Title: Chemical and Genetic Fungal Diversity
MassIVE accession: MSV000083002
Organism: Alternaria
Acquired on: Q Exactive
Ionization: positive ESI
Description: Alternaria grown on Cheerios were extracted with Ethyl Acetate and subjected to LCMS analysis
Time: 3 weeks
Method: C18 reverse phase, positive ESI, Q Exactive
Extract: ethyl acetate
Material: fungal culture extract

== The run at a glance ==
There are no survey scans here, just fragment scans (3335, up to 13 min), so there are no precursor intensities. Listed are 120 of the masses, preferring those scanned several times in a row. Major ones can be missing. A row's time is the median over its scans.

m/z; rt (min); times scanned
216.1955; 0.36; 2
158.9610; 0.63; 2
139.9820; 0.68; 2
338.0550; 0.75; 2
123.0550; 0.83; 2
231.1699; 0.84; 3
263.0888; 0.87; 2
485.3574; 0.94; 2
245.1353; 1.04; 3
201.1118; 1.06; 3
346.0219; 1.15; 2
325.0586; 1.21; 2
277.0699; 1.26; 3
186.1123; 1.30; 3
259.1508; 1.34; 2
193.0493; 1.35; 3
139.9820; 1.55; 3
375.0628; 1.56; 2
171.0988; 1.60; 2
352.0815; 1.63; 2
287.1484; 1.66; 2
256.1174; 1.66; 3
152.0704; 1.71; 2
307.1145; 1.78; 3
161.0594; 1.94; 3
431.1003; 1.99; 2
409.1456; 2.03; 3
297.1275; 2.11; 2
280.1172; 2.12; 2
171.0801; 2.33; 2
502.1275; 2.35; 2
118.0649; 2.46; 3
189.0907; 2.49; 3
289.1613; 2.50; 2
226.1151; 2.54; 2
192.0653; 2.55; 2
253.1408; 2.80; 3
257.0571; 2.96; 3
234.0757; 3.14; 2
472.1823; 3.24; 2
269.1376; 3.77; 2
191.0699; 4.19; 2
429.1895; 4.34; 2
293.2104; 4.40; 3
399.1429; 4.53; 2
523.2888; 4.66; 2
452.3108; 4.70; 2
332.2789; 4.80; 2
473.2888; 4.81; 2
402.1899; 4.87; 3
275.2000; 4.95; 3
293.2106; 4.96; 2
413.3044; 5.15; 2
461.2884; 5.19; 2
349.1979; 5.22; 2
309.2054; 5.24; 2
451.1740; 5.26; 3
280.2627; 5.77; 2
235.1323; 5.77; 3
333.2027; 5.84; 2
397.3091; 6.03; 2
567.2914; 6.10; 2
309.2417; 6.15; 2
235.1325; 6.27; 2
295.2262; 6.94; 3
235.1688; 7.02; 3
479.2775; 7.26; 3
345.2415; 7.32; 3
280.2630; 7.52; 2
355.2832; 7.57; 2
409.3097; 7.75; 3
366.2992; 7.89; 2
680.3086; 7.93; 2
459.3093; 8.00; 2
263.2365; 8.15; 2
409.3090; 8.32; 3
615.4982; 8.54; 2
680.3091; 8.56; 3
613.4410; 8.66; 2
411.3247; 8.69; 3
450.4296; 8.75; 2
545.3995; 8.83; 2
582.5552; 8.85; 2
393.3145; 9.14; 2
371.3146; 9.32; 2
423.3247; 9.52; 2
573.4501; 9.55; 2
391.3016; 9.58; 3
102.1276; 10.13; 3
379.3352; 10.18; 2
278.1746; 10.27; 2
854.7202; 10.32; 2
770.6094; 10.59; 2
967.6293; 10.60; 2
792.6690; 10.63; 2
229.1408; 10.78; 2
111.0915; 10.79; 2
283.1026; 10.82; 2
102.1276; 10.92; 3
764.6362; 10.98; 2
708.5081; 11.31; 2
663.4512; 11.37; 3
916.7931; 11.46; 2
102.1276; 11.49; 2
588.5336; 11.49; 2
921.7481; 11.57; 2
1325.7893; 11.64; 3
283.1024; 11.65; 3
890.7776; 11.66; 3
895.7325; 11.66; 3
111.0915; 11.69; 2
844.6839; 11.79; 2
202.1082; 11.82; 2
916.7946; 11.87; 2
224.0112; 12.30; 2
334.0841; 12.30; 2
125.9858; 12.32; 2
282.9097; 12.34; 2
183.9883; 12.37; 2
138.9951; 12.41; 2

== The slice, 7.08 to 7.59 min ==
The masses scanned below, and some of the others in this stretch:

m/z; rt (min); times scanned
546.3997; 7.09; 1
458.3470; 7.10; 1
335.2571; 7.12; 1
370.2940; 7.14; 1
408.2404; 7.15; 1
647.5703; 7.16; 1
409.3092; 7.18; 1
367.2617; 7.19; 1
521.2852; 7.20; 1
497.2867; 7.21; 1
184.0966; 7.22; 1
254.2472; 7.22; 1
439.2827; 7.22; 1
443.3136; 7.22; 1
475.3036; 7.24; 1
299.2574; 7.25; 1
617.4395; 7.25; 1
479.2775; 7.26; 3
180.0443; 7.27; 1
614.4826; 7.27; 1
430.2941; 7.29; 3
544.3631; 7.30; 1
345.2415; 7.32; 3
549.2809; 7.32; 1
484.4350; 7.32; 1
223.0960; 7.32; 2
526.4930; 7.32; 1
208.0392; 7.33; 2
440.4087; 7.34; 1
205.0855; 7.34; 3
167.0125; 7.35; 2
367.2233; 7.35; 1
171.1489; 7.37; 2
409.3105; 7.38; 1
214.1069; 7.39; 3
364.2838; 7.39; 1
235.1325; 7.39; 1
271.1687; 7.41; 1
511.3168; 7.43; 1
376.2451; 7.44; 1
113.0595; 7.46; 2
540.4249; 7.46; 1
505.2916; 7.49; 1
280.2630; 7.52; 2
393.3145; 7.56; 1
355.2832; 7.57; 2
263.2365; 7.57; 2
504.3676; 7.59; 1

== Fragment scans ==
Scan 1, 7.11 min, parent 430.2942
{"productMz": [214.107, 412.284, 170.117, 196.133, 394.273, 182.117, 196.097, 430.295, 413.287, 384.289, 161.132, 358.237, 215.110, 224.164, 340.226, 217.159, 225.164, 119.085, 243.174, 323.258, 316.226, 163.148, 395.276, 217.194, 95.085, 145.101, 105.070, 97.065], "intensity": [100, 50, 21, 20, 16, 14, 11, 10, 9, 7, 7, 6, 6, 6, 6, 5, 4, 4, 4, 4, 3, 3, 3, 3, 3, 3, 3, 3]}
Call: C26H39NO4, [M+H]+, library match (level 2). SMILES CCC(C)c1c(O)c(C(=O)C2C3C(C)CC(C)CC3C=CC2C2(C)OC2C)c(O)n1C.
Peaks:
95.085 C7H11+
97.065 C6H9O+
105.070 C8H9+
119.085 C9H11+
145.101 C11H13+
161.132 C12H17+
163.148 C12H19+
170.117 C9H16NO2+ (piece *c1c(O)c(C(C)CC)n(C)c1O)
182.117 C10H16NO2+
196.097 C10H14NO3+ (piece *C(=O)c1c(O)c(C(C)CC)n(C)c1O)
196.133 C11H18NO2+
214.107 C10H16NO4+
217.194 C16H25+
224.164 C13H22NO2+
225.164 C17H21+
243.174 C17H23O+
316.226 C20H30NO2+
340.226 C22H30NO2+
358.237 C22H32NO3+ (piece *C1C=CC2CC(C)CC(C)C2C1C(=O)c1c(O)c(C(C)CC)n(C)c1O)
384.289 C25H38NO2+
394.273 C26H36NO2+
412.284 C26H38NO3+
430.295 C26H40NO4+ precursor

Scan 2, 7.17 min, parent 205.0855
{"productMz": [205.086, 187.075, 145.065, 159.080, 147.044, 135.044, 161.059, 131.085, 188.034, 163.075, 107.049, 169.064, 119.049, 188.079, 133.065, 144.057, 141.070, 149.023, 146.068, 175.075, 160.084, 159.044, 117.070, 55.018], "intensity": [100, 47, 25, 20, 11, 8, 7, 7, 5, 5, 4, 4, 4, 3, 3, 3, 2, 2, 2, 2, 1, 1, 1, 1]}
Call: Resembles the [M+H-H2O]+ spectrum of 8-hydroxy-3-(4-oxopentyl)-3,4-dihydroisochromen-1-one (CC(=O)CCCC1Cc2cccc(O)c2C(=O)O1, m/z 231.1016); the precursor differs by -C2H2. Ion formula C12H13O3+. The link is tentative.
Peaks:
55.018 C3H3O+
107.049 C7H7O+
117.070 C9H9+
119.049 C8H7O+
131.085 C10H11+
133.065 C9H9O+
135.044 C8H7O2+
141.070 C11H9+
145.065 C10H9O+
147.044 C9H7O2+
149.023 C8H5O3+
159.080 C11H11O+
161.059 C10H9O2+
163.075 C10H11O2+
169.064 C12H9O+
187.075 C12H11O2+
205.086 C12H13O3+ precursor

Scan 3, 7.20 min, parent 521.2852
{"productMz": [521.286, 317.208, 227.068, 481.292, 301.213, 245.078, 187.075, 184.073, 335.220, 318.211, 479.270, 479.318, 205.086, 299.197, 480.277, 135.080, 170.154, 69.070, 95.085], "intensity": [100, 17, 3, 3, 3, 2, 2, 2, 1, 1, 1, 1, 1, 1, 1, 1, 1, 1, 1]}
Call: Ion C30H42NaO6+, likely [M+Na]+ of C30H42O6; structure open. Estimated probability 0.94.
Peaks:
187.075 C12H11O2+
205.086 C12H13O3+
227.068 C12H12NaO3+
245.078 C12H14NaO4+
299.197 C18H28NaO2+
301.213 C18H30NaO2+
317.208 C18H30NaO3+
335.220 C20H31O4+
521.286 C30H42NaO6+ precursor

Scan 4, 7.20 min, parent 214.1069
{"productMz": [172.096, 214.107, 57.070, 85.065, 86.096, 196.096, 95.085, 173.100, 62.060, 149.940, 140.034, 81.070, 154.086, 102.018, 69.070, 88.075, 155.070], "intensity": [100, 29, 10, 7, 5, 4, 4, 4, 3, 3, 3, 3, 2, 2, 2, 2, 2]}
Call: The ion is C10H16NO4+. Estimated probability 1.00.
Peaks:
57.070 C4H9+
85.065 C5H9O+
86.096 C5H12N+
172.096 C8H14NO3+
196.096 C10H14NO3+
214.107 C10H16NO4+ precursor

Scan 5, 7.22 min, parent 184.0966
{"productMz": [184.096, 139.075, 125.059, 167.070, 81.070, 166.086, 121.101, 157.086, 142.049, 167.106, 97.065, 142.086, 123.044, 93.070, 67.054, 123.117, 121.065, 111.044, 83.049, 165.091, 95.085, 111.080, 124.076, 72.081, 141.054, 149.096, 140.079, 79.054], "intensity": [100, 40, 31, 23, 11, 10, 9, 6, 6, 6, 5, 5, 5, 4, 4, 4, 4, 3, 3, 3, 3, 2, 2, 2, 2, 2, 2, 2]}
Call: Ion C9H14NO3+, likely [M+H]+ of C9H13NO3; structure open. Estimated probability 0.93.
Peaks:
67.054 C5H7+
72.081 C4H10N+
79.054 C6H7+
81.070 C6H9+
83.049 C5H7O+
93.070 C7H9+
95.085 C7H11+
97.065 C6H9O+
111.044 C6H7O2+
111.080 C7H11O+
121.065 C8H9O+
123.044 C7H7O2+
124.076 C7H10NO+
125.059 C7H9O2+
139.075 C8H11O2+
141.054 C7H9O3+
142.049 C6H8NO3+
142.086 C7H12NO2+
157.086 C8H13O3+
166.086 C9H12NO2+
167.070 C9H11O3+
184.096 C9H14NO3+ precursor
Candidates for C9H13NO3 [M+H]+, with the chance of each:
3-Aipta, CC(=O)C1=C(O)C(C(C)C)NC1=O (20%)
not listed (80%)

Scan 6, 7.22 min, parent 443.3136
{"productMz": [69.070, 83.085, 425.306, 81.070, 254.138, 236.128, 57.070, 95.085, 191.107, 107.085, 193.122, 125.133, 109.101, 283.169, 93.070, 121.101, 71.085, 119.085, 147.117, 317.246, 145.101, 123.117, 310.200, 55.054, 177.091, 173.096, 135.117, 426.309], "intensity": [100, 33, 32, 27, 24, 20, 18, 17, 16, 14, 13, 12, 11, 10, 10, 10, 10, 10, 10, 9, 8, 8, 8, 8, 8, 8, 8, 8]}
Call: The ion is C28H43O4+. Estimated probability 1.00.
Peaks:
55.054 C4H7+
57.070 C4H9+
69.070 C5H9+
71.085 C5H11+
81.070 C6H9+
83.085 C6H11+
93.070 C7H9+
95.085 C7H11+
107.085 C8H11+
109.101 C8H13+
119.085 C9H11+
121.101 C9H13+
123.117 C9H15+
125.133 C9H17+
135.117 C10H15+
145.101 C11H13+
147.117 C11H15+
173.096 C12H13O+
177.091 C11H13O2+
191.107 C12H15O2+
193.122 C12H17O2+
283.169 C19H23O2+
317.246 C21H33O2+

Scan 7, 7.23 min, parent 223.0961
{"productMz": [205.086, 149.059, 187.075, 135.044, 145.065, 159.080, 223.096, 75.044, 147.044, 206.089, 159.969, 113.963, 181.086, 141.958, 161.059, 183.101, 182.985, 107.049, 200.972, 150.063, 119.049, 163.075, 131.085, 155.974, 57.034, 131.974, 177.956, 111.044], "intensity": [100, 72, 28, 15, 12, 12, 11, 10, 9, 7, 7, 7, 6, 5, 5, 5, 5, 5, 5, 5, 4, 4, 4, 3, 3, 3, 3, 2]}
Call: Ion C12H15O4+, likely [M+H]+ of C12H14O4; structure open. Estimated probability 0.99.
Peaks:
75.044 C3H7O2+
107.049 C7H7O+
119.049 C8H7O+
135.044 C8H7O2+
145.065 C10H9O+
147.044 C9H7O2+
149.059 C9H9O2+
159.080 C11H11O+
161.059 C10H9O2+
181.086 C10H13O3+
187.075 C12H11O2+
205.086 C12H13O3+
223.096 C12H15O4+ precursor

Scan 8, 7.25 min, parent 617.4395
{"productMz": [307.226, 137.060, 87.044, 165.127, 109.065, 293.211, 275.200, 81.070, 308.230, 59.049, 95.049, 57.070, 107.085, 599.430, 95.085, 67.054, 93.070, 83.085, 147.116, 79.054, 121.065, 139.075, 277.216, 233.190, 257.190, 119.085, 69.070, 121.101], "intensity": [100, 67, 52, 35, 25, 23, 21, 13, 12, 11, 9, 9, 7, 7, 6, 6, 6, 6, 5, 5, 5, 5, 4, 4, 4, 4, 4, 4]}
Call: Ion C37H61O7+, likely [M+H]+ of C37H60O7; structure open. Estimated probability 0.79.
Peaks:
57.070 C4H9+
59.049 C3H7O+
67.054 C5H7+
79.054 C6H7+
81.070 C6H9+
83.085 C6H11+
87.044 C4H7O2+
93.070 C7H9+
95.049 C6H7O+
95.085 C7H11+
107.085 C8H11+
109.065 C7H9O+
121.065 C8H9O+
137.060 C8H9O2+
139.075 C8H11O2+
147.116 C11H15+
165.127 C11H17O+
233.190 C16H25O+
275.200 C18H27O2+
277.216 C18H29O2+
293.211 C18H29O3+
307.226 C19H31O3+
599.430 C37H59O6+

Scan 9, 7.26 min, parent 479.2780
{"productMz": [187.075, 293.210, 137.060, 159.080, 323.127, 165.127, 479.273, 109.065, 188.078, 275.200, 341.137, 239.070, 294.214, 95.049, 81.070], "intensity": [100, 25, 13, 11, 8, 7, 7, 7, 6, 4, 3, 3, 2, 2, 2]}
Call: The ion is best explained as C30H39O5+.
Peaks:
109.065 C7H9O+
137.060 C8H9O2+
159.080 C11H11O+
165.127 C11H17O+
187.075 C12H11O2+
293.210 C18H29O3+
323.127 C20H19O4+
479.273 C30H39O5+ precursor

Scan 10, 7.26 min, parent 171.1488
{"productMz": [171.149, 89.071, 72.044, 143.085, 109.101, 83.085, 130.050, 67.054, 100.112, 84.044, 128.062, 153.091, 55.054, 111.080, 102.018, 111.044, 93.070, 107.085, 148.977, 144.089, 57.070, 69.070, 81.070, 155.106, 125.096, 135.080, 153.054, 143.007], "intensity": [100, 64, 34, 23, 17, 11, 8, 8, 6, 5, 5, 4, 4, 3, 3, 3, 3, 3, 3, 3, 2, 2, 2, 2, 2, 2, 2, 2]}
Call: Ion C9H19N2O+, likely [M+H]+ of C9H18N2O; structure open. Estimated probability 0.98.
Peaks:
55.054 C4H7+
67.054 C5H7+
72.044 C3H6NO+
83.085 C6H11+
84.044 C4H6NO+
89.071 C3H9N2O+
93.070 C7H9+
100.112 C6H14N+
107.085 C8H11+
109.101 C8H13+
111.080 C7H11O+
171.149 C9H19N2O+ precursor

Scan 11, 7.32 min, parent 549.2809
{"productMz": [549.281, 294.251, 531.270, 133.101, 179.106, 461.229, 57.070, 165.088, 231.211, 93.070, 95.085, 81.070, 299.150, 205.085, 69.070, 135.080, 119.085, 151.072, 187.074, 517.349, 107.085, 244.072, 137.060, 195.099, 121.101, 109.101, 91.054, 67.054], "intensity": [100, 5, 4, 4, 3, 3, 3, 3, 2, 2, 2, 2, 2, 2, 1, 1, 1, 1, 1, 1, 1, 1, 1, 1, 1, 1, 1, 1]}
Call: Best ion formula, uncertain: C31H42NaO7+. Estimated probability 0.57.
Peaks:
57.070 C4H9+
67.054 C5H7+
69.070 C5H9+
81.070 C6H9+
91.054 C7H7+
93.070 C7H9+
95.085 C7H11+
107.085 C8H11+
109.101 C8H13+
119.085 C9H11+
121.101 C9H13+
133.101 C10H13+
135.080 C9H11O+
137.060 C8H9O2+
151.072 C7H12NaO2+
165.088 C8H14NaO2+
179.106 C11H15O2+
195.099 C9H16NaO3+
205.085 C12H13O3+
231.211 C17H27+
244.072 C14H12O4+•
461.229 C27H34NaO5+
531.270 C31H40NaO6+
549.281 C31H42NaO7+ precursor

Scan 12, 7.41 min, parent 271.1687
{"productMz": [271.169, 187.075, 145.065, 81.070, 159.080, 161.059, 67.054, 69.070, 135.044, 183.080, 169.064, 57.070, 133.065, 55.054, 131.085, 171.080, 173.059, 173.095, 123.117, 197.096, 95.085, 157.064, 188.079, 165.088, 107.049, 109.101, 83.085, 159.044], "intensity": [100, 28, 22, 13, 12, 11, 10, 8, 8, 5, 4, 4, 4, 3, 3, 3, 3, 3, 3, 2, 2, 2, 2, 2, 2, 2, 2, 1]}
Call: The ion is C18H23O2+. Estimated probability 1.00.
Peaks:
55.054 C4H7+
57.070 C4H9+
67.054 C5H7+
69.070 C5H9+
81.070 C6H9+
83.085 C6H11+
95.085 C7H11+
107.049 C7H7O+
109.101 C8H13+
123.117 C9H15+
131.085 C10H11+
133.065 C9H9O+
135.044 C8H7O2+
145.065 C10H9O+
157.064 C11H9O+
159.044 C10H7O2+
159.080 C11H11O+
161.059 C10H9O2+
169.064 C12H9O+
171.080 C12H11O+
173.059 C11H9O2+
173.095 C12H13O+
183.080 C13H11O+
187.075 C12H11O2+
197.096 C14H13O+
271.169 C18H23O2+ precursor

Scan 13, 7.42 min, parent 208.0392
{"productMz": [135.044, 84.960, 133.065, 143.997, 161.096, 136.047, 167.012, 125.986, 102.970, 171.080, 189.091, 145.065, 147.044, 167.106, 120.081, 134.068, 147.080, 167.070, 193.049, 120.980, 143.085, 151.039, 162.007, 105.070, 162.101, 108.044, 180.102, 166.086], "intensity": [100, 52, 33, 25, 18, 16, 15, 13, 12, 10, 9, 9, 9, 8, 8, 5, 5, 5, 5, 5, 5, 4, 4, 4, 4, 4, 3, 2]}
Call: Likely calcium adduct ion: CaC7H10N3O2+. This scan alone may not settle the call. Estimated probability 0.79.

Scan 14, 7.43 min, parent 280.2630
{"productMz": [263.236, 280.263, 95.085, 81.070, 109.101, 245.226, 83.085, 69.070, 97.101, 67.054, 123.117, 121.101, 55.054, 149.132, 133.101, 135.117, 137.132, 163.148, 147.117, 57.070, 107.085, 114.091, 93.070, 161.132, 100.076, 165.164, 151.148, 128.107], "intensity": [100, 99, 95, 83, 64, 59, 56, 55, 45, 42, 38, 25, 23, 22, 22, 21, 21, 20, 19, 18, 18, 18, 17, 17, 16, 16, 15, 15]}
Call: The ion is C18H34NO+. Estimated probability 1.00.
Peaks:
55.054 C4H7+
57.070 C4H9+
67.054 C5H7+
69.070 C5H9+
81.070 C6H9+
83.085 C6H11+
93.070 C7H9+
95.085 C7H11+
97.101 C7H13+
100.076 C5H10NO+
107.085 C8H11+
109.101 C8H13+
114.091 C6H12NO+
121.101 C9H13+
123.117 C9H15+
128.107 C7H14NO+
133.101 C10H13+
135.117 C10H15+
137.132 C10H17+
147.117 C11H15+
149.132 C11H17+
151.148 C11H19+
163.148 C12H19+
165.164 C12H21+
245.226 C18H29+
263.236 C18H31O+
280.263 C18H34NO+ precursor

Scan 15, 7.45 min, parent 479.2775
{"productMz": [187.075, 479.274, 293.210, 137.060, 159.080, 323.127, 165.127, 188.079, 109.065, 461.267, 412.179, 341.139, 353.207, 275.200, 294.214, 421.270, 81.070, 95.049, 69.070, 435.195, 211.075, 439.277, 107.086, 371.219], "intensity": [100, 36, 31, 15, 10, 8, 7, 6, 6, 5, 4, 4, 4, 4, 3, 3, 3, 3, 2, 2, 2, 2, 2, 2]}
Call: Best ion formula, uncertain: C28H40NaO5+. This scan alone may not settle the call. Estimated probability 0.65.
Peaks:
109.065 C7H9O+
137.060 C8H9O2+
159.080 C11H11O+
165.127 C11H17O+
187.075 C12H11O2+
293.210 C18H29O3+
479.274 C28H40NaO5+ precursor

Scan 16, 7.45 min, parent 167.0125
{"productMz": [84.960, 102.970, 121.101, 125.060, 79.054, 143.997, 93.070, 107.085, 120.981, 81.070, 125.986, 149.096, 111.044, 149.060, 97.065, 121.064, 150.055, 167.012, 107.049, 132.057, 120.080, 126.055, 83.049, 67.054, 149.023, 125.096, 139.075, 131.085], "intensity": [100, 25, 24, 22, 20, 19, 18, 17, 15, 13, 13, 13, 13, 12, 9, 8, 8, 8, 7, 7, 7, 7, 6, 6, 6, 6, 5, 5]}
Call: Likely inorganic or metal-containing ion. This scan alone may not settle the call. Estimated probability 0.78.

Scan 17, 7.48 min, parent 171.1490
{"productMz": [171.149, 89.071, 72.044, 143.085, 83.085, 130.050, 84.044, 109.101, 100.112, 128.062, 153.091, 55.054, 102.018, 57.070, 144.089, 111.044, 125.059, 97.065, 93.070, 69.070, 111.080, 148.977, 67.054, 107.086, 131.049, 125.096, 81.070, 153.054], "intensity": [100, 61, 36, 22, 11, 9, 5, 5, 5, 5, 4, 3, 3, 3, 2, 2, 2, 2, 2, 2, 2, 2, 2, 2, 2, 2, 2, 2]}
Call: [M+H]+ of C9H18N2O; a weak lead is 3-Cyclohexyl-1,1-dimethylurea, CN(C)C(=O)NC1CCCCC1 or something close to it. Estimated probability 0.55.
Peaks:
55.054 C4H7+
57.070 C4H9+
72.044 C3H6NO+
83.085 C6H11+
84.044 C4H6NO+
89.071 C3H9N2O+
100.112 C6H14N+
109.101 C8H13+
171.149 C9H19N2O+ precursor
Candidates for C9H18N2O [M+H]+, with the chance of each:
3-Cyclohexyl-1,1-dimethylurea, CN(C)C(=O)NC1CCCCC1 (32%)
not listed (68%)

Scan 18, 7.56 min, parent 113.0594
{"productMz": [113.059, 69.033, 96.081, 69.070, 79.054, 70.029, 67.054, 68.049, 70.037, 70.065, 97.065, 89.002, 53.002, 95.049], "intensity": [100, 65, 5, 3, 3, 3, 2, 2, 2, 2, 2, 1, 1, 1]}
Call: [M+H-H2O]+ of C6H10O3; best candidate, uncertain: (Hydroxyethyl)methacrylate, C=C(C)C(=O)OCCO. Estimated probability 0.67.
Peaks:
69.033 C4H5O+
69.070 C5H9+
113.059 C6H9O2+ precursor
Candidates for C6H10O3 [M+H-H2O]+, with the chance of each:
(Hydroxyethyl)methacrylate, C=C(C)C(=O)OCCO (67%)
not listed (33%)

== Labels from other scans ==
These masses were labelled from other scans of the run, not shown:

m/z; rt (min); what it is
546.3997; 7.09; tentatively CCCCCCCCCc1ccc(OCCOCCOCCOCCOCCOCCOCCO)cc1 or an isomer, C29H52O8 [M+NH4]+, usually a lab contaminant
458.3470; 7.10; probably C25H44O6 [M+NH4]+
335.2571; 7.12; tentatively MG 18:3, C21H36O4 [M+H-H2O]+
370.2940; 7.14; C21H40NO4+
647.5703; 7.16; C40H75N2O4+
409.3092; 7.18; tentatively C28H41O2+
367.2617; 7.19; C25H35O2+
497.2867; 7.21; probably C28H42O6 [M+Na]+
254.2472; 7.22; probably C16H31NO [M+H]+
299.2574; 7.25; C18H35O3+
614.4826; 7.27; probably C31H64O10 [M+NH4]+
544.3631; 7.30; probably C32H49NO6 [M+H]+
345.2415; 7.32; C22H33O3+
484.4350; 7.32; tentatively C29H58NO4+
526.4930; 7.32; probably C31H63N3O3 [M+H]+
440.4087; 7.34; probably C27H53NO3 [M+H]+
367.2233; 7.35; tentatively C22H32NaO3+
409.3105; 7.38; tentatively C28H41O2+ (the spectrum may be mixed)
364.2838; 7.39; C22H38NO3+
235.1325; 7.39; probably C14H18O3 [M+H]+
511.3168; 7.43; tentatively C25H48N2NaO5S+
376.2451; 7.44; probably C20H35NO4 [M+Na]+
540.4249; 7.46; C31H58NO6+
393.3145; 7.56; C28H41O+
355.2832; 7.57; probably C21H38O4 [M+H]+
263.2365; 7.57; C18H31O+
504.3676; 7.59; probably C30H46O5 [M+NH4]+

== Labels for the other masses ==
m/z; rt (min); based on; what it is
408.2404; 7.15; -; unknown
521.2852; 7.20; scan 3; probably C30H42O6 [M+Na]+
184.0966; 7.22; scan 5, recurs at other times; probably C9H13NO3 [M+H]+ (perhaps background, or a peak's tail)
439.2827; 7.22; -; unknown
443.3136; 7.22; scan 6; C28H43O4+
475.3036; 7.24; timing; probably [M+H]+ of the molecule that gives 497.2867 (C28H42O6)
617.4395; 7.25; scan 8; probably C37H60O7 [M+H]+
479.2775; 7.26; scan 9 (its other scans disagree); C30H39O5+
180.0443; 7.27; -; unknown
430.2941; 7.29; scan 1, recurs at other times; putatively CCC(C)c1c(O)c(C(=O)C2C3C(C)CC(C)CC3C=CC2C2(C)OC2C)c(O)n1C, C26H39NO4 [M+H]+ (perhaps background, or a peak's tail)
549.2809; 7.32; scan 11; tentatively C31H42NaO7+
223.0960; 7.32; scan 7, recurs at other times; probably C12H14O4 [M+H]+ (perhaps background, or a peak's tail)
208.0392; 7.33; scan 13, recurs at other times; probably a calcium adduct ion (perhaps background, or a peak's tail)
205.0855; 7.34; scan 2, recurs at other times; C12H13O3+ (perhaps background, or a peak's tail)
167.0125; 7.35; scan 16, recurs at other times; probably an inorganic or metal-containing ion (perhaps background, or a peak's tail)
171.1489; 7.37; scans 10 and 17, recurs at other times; tentatively 3-Cyclohexyl-1,1-dimethylurea or an isomer, C9H18N2O [M+H]+ (perhaps background, or a peak's tail)
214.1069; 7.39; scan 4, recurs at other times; C10H16NO4+ (perhaps background, or a peak's tail)
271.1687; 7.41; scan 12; C18H23O2+
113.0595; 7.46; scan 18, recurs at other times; tentatively (Hydroxyethyl)methacrylate, C6H10O3 [M+H-H2O]+, usually a lab contaminant (perhaps background, or a peak's tail)
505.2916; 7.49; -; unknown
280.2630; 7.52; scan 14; C18H34NO+

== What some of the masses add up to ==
- At 7.21 min, 2 masses probably come from one molecule, C28H42O6: 497.2867 [M+Na]+ and 475.3036 [M+H]+.